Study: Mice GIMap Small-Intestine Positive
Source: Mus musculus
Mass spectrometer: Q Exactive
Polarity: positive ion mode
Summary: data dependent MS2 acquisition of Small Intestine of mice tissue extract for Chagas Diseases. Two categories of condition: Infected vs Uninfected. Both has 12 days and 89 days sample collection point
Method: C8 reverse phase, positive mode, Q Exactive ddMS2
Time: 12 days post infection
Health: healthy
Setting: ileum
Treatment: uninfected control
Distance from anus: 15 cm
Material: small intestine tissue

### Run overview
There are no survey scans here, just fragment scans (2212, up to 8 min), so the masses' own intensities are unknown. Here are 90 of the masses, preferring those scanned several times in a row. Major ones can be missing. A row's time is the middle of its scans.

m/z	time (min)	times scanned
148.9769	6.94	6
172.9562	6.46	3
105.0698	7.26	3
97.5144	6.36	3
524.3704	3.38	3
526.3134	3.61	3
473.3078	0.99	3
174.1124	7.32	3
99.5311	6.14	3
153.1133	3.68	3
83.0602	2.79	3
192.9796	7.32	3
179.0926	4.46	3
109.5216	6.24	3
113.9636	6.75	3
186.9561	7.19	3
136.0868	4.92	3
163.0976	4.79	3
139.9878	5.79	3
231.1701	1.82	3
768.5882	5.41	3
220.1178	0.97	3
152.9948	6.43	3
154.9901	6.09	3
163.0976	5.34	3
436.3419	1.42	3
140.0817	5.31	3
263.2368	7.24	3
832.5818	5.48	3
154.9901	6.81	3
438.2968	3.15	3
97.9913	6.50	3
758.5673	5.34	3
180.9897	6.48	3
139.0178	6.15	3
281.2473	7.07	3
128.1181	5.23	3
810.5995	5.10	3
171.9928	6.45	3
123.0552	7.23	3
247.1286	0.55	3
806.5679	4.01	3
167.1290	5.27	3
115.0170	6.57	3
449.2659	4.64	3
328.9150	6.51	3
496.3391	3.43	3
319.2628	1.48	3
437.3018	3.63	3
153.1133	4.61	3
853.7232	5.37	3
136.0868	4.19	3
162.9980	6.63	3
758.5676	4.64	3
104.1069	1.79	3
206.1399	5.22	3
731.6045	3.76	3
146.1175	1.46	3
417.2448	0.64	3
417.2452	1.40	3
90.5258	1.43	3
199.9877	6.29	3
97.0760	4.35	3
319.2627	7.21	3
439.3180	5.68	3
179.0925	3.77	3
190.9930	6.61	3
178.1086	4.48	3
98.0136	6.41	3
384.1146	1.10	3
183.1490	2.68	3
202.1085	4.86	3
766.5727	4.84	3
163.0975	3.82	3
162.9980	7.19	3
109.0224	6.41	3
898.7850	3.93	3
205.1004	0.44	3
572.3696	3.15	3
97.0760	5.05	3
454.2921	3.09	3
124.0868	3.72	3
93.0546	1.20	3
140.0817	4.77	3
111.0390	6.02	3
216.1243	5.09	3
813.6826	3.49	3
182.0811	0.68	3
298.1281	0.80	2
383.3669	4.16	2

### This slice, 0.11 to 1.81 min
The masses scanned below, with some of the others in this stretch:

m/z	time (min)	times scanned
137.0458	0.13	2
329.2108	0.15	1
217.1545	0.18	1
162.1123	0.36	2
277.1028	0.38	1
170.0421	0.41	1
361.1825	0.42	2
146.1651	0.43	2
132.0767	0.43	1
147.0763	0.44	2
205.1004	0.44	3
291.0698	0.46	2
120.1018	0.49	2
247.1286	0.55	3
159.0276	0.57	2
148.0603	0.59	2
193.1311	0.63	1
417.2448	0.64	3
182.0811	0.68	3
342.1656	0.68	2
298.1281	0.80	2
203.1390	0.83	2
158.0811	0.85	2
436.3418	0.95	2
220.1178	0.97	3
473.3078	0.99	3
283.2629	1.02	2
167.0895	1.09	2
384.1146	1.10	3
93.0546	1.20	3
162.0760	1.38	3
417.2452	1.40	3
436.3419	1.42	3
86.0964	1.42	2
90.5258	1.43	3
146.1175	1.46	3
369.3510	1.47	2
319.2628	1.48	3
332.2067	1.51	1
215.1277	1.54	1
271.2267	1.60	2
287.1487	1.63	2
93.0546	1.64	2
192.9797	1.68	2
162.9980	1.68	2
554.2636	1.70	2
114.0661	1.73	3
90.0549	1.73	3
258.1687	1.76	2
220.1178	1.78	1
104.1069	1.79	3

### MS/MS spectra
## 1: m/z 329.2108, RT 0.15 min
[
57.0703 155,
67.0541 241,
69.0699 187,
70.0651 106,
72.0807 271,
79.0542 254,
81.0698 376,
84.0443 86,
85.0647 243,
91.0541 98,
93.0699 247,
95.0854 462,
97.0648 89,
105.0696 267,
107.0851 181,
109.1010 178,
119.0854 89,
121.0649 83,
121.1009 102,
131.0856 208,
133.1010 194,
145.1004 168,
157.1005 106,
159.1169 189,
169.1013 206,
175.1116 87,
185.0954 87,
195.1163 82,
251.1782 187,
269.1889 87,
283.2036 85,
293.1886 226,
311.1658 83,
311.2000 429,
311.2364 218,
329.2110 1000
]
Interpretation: Mass differences fit H2O to 311.2000, C2H4O2 to 269.1889. By mass alone: 169.1013 C13H13+, 159.1169 C12H15+, 157.1005 C12H13+, 133.1010 C10H13+, 131.0856 C10H11+, 121.1009 C9H13+, 121.0649 C8H9O+, 119.0854 C9H11+, 109.1010 C8H13+, 107.0851 C8H11+, 105.0696 C8H9+, 97.0648 C6H9O+, 95.0854 C7H11+, 93.0699 C7H9+, 91.0541 C7H7+, 85.0647 C5H9O+, 84.0443 C4H6NO+, 81.0698 C6H9+, 79.0542 C6H7+, 72.0807 C4H10N+, 70.0651 C4H8N+, 69.0699 C5H9+, 67.0541 C5H7+, 57.0703 C4H9+. No formula scored well. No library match.

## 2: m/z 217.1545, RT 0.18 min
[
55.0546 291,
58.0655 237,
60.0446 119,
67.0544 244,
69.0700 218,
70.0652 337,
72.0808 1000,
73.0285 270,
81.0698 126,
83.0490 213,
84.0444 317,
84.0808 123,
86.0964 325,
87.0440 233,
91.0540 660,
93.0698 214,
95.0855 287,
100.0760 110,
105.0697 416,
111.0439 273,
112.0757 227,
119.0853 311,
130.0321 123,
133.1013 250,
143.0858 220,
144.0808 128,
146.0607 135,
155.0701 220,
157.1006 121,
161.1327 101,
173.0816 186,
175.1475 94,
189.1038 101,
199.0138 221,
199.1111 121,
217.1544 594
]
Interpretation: Ion C10H21N2O3+, likely [M+H]+ of C10H20N2O3; structure open. Confidence 0.89. Class: Carboxylic acids and derivatives. This scan alone may not settle the call.
Annotated peaks: 217.1544: C10H21N2O3+ precursor; 119.0853: C9H11+; 112.0757: C6H10NO+; 111.0439: C6H7O2+; 105.0697: C8H9+; 100.0760: C5H10NO+; 95.0855: C7H11+; 93.0698: C7H9+; 91.0540: C7H7+; 87.0440: C4H7O2+; 86.0964: C5H12N+; 84.0808: C5H10N+; 84.0444: C4H6NO+; 83.0490: C5H7O+; 81.0698: C6H9+; 73.0285: C3H5O2+; 72.0808: C4H10N+; 70.0652: C4H8N+; 69.0700: C5H9+; 67.0544: C5H7+; 60.0446: C2H6NO+; 58.0655: C3H8N+; 55.0546: C4H7+

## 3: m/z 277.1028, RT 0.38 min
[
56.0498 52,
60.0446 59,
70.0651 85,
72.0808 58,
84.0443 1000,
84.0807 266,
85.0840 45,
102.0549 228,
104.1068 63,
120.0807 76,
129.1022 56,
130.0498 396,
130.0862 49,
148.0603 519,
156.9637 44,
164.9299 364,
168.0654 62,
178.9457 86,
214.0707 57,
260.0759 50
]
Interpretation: [M+H]+ of C10H16N2O7, probably .gamma.-Glutamyl-L-glutamic Acid, NC(CCC(=O)NC(CCC(=O)O)C(=O)O)C(=O)O. Confidence 0.77. Class: Carboxylic acids and derivatives.
Annotated peaks: 260.0759: C10H14NO7+ (loss of NH3); 214.0707: C9H12NO5+ (loss of CH5NO2); 168.0654: C8H10NO3+; 148.0603: C5H10NO4+ from *NC(CCC(=O)O)C(=O)O; 130.0862: C6H12NO2+; 130.0498: C5H8NO3+ from *C(=O)CCC(N)C(=O)O; 129.1022: C6H13N2O+; 120.0807: C8H10N+; 104.1068: C5H14NO+; 102.0549: C4H8NO2+ from *CCC(N)C(=O)O; 84.0807: C5H10N+; 84.0443: C4H6NO+; 72.0808: C4H10N+; 70.0651: C4H8N+; 60.0446: C2H6NO+; 56.0498: C3H6N+
Chance of each structure for C10H16N2O7 [M+H]+: .gamma.-Glutamyl-L-glutamic Acid, NC(CCC(=O)NC(CCC(=O)O)C(=O)O)C(=O)O 0.77; Glu-glu, NC(CCC(=O)O)C(=O)NC(CCC(=O)O)C(=O)O 0.05; something else 0.18

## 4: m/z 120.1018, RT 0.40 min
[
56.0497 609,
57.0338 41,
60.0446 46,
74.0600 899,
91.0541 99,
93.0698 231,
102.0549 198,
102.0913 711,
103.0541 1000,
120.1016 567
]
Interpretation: Ion formula C5H14NO2+; adduct and structure open. This scan alone may not settle the call. Confidence 0.97.
Annotated peaks: 120.1016: C5H14NO2+ precursor; 102.0913: C5H12NO+ (loss of H2O); 74.0600: C3H8NO+ (loss of C2H6O); 60.0446: C2H6NO+ (loss of C3H8O); 57.0338: C3H5O+; 56.0497: C3H6N+

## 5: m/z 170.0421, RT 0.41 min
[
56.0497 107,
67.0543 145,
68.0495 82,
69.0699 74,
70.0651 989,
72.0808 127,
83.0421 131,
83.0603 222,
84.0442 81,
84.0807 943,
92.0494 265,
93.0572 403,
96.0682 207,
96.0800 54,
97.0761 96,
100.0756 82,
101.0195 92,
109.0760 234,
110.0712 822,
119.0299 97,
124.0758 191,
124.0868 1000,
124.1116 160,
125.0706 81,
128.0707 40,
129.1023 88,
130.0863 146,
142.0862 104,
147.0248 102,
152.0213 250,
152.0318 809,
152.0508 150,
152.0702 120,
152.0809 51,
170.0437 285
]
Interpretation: Ion formula C5H9NNaO4+; adduct and structure open.

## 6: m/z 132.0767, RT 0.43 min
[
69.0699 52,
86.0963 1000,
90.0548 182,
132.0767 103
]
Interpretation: Ion formula C4H10N3O2+; adduct and structure open. Some main peaks are unassigned, so the spectrum may be mixed.

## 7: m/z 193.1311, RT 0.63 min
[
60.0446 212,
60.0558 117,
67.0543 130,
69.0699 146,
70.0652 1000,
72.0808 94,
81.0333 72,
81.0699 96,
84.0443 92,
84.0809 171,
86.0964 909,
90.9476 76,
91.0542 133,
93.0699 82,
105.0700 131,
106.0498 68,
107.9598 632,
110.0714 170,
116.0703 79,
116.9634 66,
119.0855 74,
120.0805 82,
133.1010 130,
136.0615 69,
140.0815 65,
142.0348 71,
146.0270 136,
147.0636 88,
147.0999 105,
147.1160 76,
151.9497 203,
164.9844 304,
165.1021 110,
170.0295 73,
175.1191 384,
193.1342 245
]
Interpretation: Ion C9H18N2NaO+, likely [M+Na]+ of C9H18N2O; structure open. This ion alone may not settle the call. Confidence 0.82.
Annotated peaks: 120.0805: C8H10N+; 119.0855: C9H11+; 105.0700: C8H9+; 93.0699: C7H9+; 91.0542: C7H7+; 86.0964: C5H12N+; 84.0809: C5H10N+; 84.0443: C4H6NO+; 81.0699: C6H9+; 81.0333: C5H5O+; 72.0808: C4H10N+; 70.0652: C4H8N+; 69.0699: C5H9+; 67.0543: C5H7+; 60.0446: C2H6NO+

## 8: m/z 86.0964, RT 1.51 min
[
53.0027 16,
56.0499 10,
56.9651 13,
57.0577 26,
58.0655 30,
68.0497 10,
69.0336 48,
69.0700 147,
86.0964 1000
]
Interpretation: Ion C5H12N+, likely [M+H]+ of C5H11N; structure open. Confidence 0.80.
Annotated peaks: 86.0964: C5H12N+ precursor; 69.0700: C5H9+ (loss of NH3); 58.0655: C3H8N+ (loss of C2H4); 56.0499: C3H6N+ (loss of C2H6)
Chance of each structure for C5H11N [M+H]+: pentan-2-imine, CCCC(C)=N 0.05; Piperidine, C1CCNCC1 0.05; something else 0.90

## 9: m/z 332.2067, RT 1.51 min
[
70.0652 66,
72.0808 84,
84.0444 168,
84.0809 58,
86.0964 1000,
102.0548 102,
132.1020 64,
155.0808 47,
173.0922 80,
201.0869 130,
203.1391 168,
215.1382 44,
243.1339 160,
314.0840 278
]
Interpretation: By mass alone: 132.1020 C6H14NO2+, 102.0548 C4H8NO2+, 86.0964 C5H12N+, 84.0809 C5H10N+, 84.0444 C4H6NO+, 72.0808 C4H10N+, 70.0652 C4H8N+. Formula candidates: C16H30NO6+, score 0.18. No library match.

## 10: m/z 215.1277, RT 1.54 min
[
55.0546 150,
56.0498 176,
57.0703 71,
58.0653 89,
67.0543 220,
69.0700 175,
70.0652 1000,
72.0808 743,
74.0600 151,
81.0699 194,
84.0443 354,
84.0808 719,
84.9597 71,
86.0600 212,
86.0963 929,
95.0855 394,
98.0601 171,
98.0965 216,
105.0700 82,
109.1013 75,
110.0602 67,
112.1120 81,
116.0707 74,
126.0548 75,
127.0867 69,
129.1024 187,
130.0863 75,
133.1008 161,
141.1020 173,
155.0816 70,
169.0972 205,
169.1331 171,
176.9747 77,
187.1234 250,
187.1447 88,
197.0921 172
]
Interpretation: Mass differences fit C6H10O4 to 69.0700. By mass alone: 169.0972 C8H13N2O2+, 155.0816 C7H11N2O2+, 141.1020 C7H13N2O+, 112.1120 C7H14N+, 109.1013 C8H13+, 98.0965 C6H12N+, 95.0855 C7H11+, 86.0963 C5H12N+, 84.0808 C5H10N+, 81.0699 C6H9+, 72.0808 C4H10N+, 70.0652 C4H8N+, 69.0700 C5H9+, 67.0543 C5H7+, 58.0653 C3H8N+, 57.0703 C4H9+, 56.0498 C3H6N+, 55.0546 C4H7+. No formula scored well. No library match.

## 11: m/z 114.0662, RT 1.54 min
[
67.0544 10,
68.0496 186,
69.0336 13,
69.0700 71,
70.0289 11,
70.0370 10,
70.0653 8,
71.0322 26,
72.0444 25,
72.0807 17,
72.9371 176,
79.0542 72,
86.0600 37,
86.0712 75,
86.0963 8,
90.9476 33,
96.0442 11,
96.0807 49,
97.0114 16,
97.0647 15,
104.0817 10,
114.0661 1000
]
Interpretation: Ion formula C4H8N3O+; adduct and structure open.

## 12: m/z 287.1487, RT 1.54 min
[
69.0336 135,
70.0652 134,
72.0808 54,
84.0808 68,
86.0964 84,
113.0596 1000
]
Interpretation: By mass alone: 113.0596 C6H9O2+, 86.0964 C5H12N+, 84.0808 C5H10N+, 72.0808 C4H10N+, 70.0652 C4H8N+, 69.0336 C4H5O+. No formula scored well. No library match.

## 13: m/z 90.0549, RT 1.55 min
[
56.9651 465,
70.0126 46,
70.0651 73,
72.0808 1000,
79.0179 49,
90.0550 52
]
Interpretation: Ion formula C3H8NO2+; adduct and structure open. Some main peaks are unassigned, so the spectrum may be mixed.

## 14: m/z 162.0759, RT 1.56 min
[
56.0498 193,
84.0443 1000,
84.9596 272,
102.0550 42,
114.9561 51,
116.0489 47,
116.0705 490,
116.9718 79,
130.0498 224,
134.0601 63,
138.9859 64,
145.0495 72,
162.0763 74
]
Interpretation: [M+H]+ of C6H11NO4; best candidate, uncertain: Glutamic acid gamma methyl ester, COC(=O)CCC(N)C(=O)O. Confidence 0.67. Class: Carboxylic acids and derivatives.
Annotated peaks: 162.0763: C6H12NO4+ precursor; 145.0495: C6H9O4+ (loss of NH3); 130.0498: C5H8NO3+ (loss of CH4O); 116.0705: C5H10NO2+ (loss of CH2O2); 102.0550: C4H8NO2+ (loss of C2H4O2); 84.0443: C4H6NO+ (loss of C2H6O3); 56.0498: C3H6N+
Chance of each structure for C6H11NO4 [M+H]+: Glutamic acid gamma methyl ester, COC(=O)CCC(N)C(=O)O 0.67; something else 0.33

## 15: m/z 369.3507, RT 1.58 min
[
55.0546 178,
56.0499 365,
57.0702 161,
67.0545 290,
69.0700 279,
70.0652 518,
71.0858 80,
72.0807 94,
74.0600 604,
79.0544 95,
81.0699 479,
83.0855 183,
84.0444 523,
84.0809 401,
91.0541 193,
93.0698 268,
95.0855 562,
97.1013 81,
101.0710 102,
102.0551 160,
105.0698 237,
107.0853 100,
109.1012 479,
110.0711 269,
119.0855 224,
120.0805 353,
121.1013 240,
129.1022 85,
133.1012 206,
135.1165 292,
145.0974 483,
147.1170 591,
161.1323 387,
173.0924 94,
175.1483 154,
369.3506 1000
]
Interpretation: By mass alone: 161.1323 C12H17+, 147.1170 C11H15+, 145.0974 C6H13N2O2+, 135.1165 C10H15+, 133.1012 C10H13+, 129.1022 C6H13N2O+, 121.1013 C9H13+, 120.0805 C8H10N+, 119.0855 C9H11+, 110.0711 C5H8N3+, 109.1012 C8H13+, 107.0853 C8H11+, 105.0698 C8H9+, 102.0551 C4H8NO2+, 101.0710 C4H9N2O+, 97.1013 C7H13+, 95.0855 C7H11+, 93.0698 C7H9+, 91.0541 C7H7+, 84.0809 C5H10N+, 84.0444 C4H6NO+, 83.0855 C6H11+, 81.0699 C6H9+, 79.0544 C6H7+, 74.0600 C3H8NO+, 72.0807 C4H10N+, 71.0858 C5H11+, 70.0652 C4H8N+, 69.0700 C5H9+, 67.0545 C5H7+, 57.0702 C4H9+, 56.0499 C3H6N+, 55.0546 C4H7+. No formula scored well. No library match.

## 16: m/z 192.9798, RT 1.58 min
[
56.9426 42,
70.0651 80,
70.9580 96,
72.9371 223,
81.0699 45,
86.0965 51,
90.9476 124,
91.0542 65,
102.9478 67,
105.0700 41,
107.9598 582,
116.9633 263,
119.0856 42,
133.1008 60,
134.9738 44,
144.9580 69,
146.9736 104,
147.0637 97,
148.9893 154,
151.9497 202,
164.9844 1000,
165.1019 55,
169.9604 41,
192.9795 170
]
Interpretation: Likely iron adduct ion: FeC4H9O5+. Confidence 0.93.

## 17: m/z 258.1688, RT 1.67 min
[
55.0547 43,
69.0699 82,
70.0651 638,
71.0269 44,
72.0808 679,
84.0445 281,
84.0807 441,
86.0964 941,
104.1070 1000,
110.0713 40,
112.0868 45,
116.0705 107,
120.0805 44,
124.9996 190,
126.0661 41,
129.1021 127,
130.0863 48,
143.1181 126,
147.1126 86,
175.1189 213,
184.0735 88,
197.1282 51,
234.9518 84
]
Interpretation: Best ion formula, uncertain: C13H24NO4+. The call may need more than this one scan. Confidence 0.57.
Annotated peaks: 69.0699: C5H9+; 55.0547: C4H7+

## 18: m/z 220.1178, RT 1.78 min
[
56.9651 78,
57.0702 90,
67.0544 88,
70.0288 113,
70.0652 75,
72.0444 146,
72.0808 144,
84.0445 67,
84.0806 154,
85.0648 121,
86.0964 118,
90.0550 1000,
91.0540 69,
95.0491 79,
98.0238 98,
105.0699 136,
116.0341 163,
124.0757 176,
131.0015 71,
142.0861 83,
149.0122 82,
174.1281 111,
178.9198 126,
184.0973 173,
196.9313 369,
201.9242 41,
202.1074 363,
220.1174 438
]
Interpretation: [M+H]+ of C9H17NO5, probably pantothenic acid, CC(C)(CO)C(O)C(=O)NCCC(=O)O. Confidence 0.82.
Annotated peaks: 220.1174: C9H18NO5+ precursor; 202.1074: C9H16NO4+ (loss of H2O); 184.0973: C9H14NO3+ (loss of 2 H2O); 142.0861: C7H12NO2+ (loss of C2H6O3); 124.0757: C7H10NO+; 116.0341: C4H6NO3+ from *C(=O)NCCC(=O)O; 105.0699: C8H9+; 98.0238: C4H4NO2+; 95.0491: C6H7O+; 91.0540: C7H7+; 90.0550: C3H8NO2+; 86.0964: C5H12N+; 85.0648: C5H9O+; 84.0806: C5H10N+; 84.0445: C4H6NO+; 72.0808: C4H10N+; 72.0444: C3H6NO+; 70.0652: C4H8N+; 70.0288: C3H4NO+; 67.0544: C5H7+; 57.0702: C4H9+
Chance of each structure for C9H17NO5 [M+H]+: pantothenic acid, CC(C)(CO)C(O)C(=O)NCCC(=O)O 0.82; something else 0.18

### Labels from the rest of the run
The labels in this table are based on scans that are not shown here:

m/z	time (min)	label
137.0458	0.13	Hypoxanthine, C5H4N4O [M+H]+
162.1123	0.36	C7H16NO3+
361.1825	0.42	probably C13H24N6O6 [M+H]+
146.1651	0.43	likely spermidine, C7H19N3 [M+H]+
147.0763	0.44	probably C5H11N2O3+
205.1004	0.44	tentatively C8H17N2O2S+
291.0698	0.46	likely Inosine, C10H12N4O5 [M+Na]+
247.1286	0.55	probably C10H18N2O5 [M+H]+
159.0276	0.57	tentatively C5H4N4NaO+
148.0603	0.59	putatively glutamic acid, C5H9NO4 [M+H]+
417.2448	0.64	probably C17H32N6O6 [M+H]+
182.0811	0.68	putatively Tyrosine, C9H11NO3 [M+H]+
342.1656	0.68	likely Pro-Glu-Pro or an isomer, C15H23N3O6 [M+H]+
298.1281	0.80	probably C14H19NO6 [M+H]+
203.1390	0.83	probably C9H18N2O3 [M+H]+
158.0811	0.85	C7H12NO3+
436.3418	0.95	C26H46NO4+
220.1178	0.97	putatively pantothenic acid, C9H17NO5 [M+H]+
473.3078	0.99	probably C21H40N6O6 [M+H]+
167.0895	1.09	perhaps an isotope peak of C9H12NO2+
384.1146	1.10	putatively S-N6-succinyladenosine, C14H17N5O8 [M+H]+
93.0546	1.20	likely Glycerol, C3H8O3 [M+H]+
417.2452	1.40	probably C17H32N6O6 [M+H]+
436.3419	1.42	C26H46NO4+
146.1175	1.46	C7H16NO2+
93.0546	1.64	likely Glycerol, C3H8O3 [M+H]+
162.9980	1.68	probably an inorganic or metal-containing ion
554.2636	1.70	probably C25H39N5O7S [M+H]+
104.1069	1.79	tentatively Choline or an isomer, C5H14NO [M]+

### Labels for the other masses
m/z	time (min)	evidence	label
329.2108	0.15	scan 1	unassigned
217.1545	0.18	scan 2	probably C10H20N2O3 [M+H]+
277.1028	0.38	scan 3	likely .gamma.-Glutamyl-L-glutamic Acid, C10H16N2O7 [M+H]+
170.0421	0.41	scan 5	probably C5H9NNaO4+
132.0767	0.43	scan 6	probably C4H10N3O2+ (the spectrum may be mixed)
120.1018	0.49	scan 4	probably C5H14NO2+
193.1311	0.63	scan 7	probably C9H18N2O [M+Na]+
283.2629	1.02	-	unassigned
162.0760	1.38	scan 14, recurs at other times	tentatively Glutamic acid gamma methyl ester, C6H11NO4 [M+H]+ (perhaps background, or a peak's tail)
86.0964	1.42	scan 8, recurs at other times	probably C5H11N [M+H]+ (perhaps background, or a peak's tail)
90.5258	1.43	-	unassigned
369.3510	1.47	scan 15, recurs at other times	unassigned (perhaps background, or a peak's tail)
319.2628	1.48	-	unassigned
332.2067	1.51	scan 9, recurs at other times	unassigned (perhaps background, or a peak's tail)
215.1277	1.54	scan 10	unassigned
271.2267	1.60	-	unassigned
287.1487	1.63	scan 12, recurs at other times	unassigned (perhaps background, or a peak's tail)
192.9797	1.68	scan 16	probably an iron adduct ion
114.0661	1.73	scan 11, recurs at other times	probably C4H8N3O+ (perhaps background, or a peak's tail)
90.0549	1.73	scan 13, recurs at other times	probably C3H8NO2+ (the spectrum may be mixed) (perhaps background, or a peak's tail)
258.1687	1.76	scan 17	tentatively C13H24NO4+
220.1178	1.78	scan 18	likely pantothenic acid, C9H17NO5 [M+H]+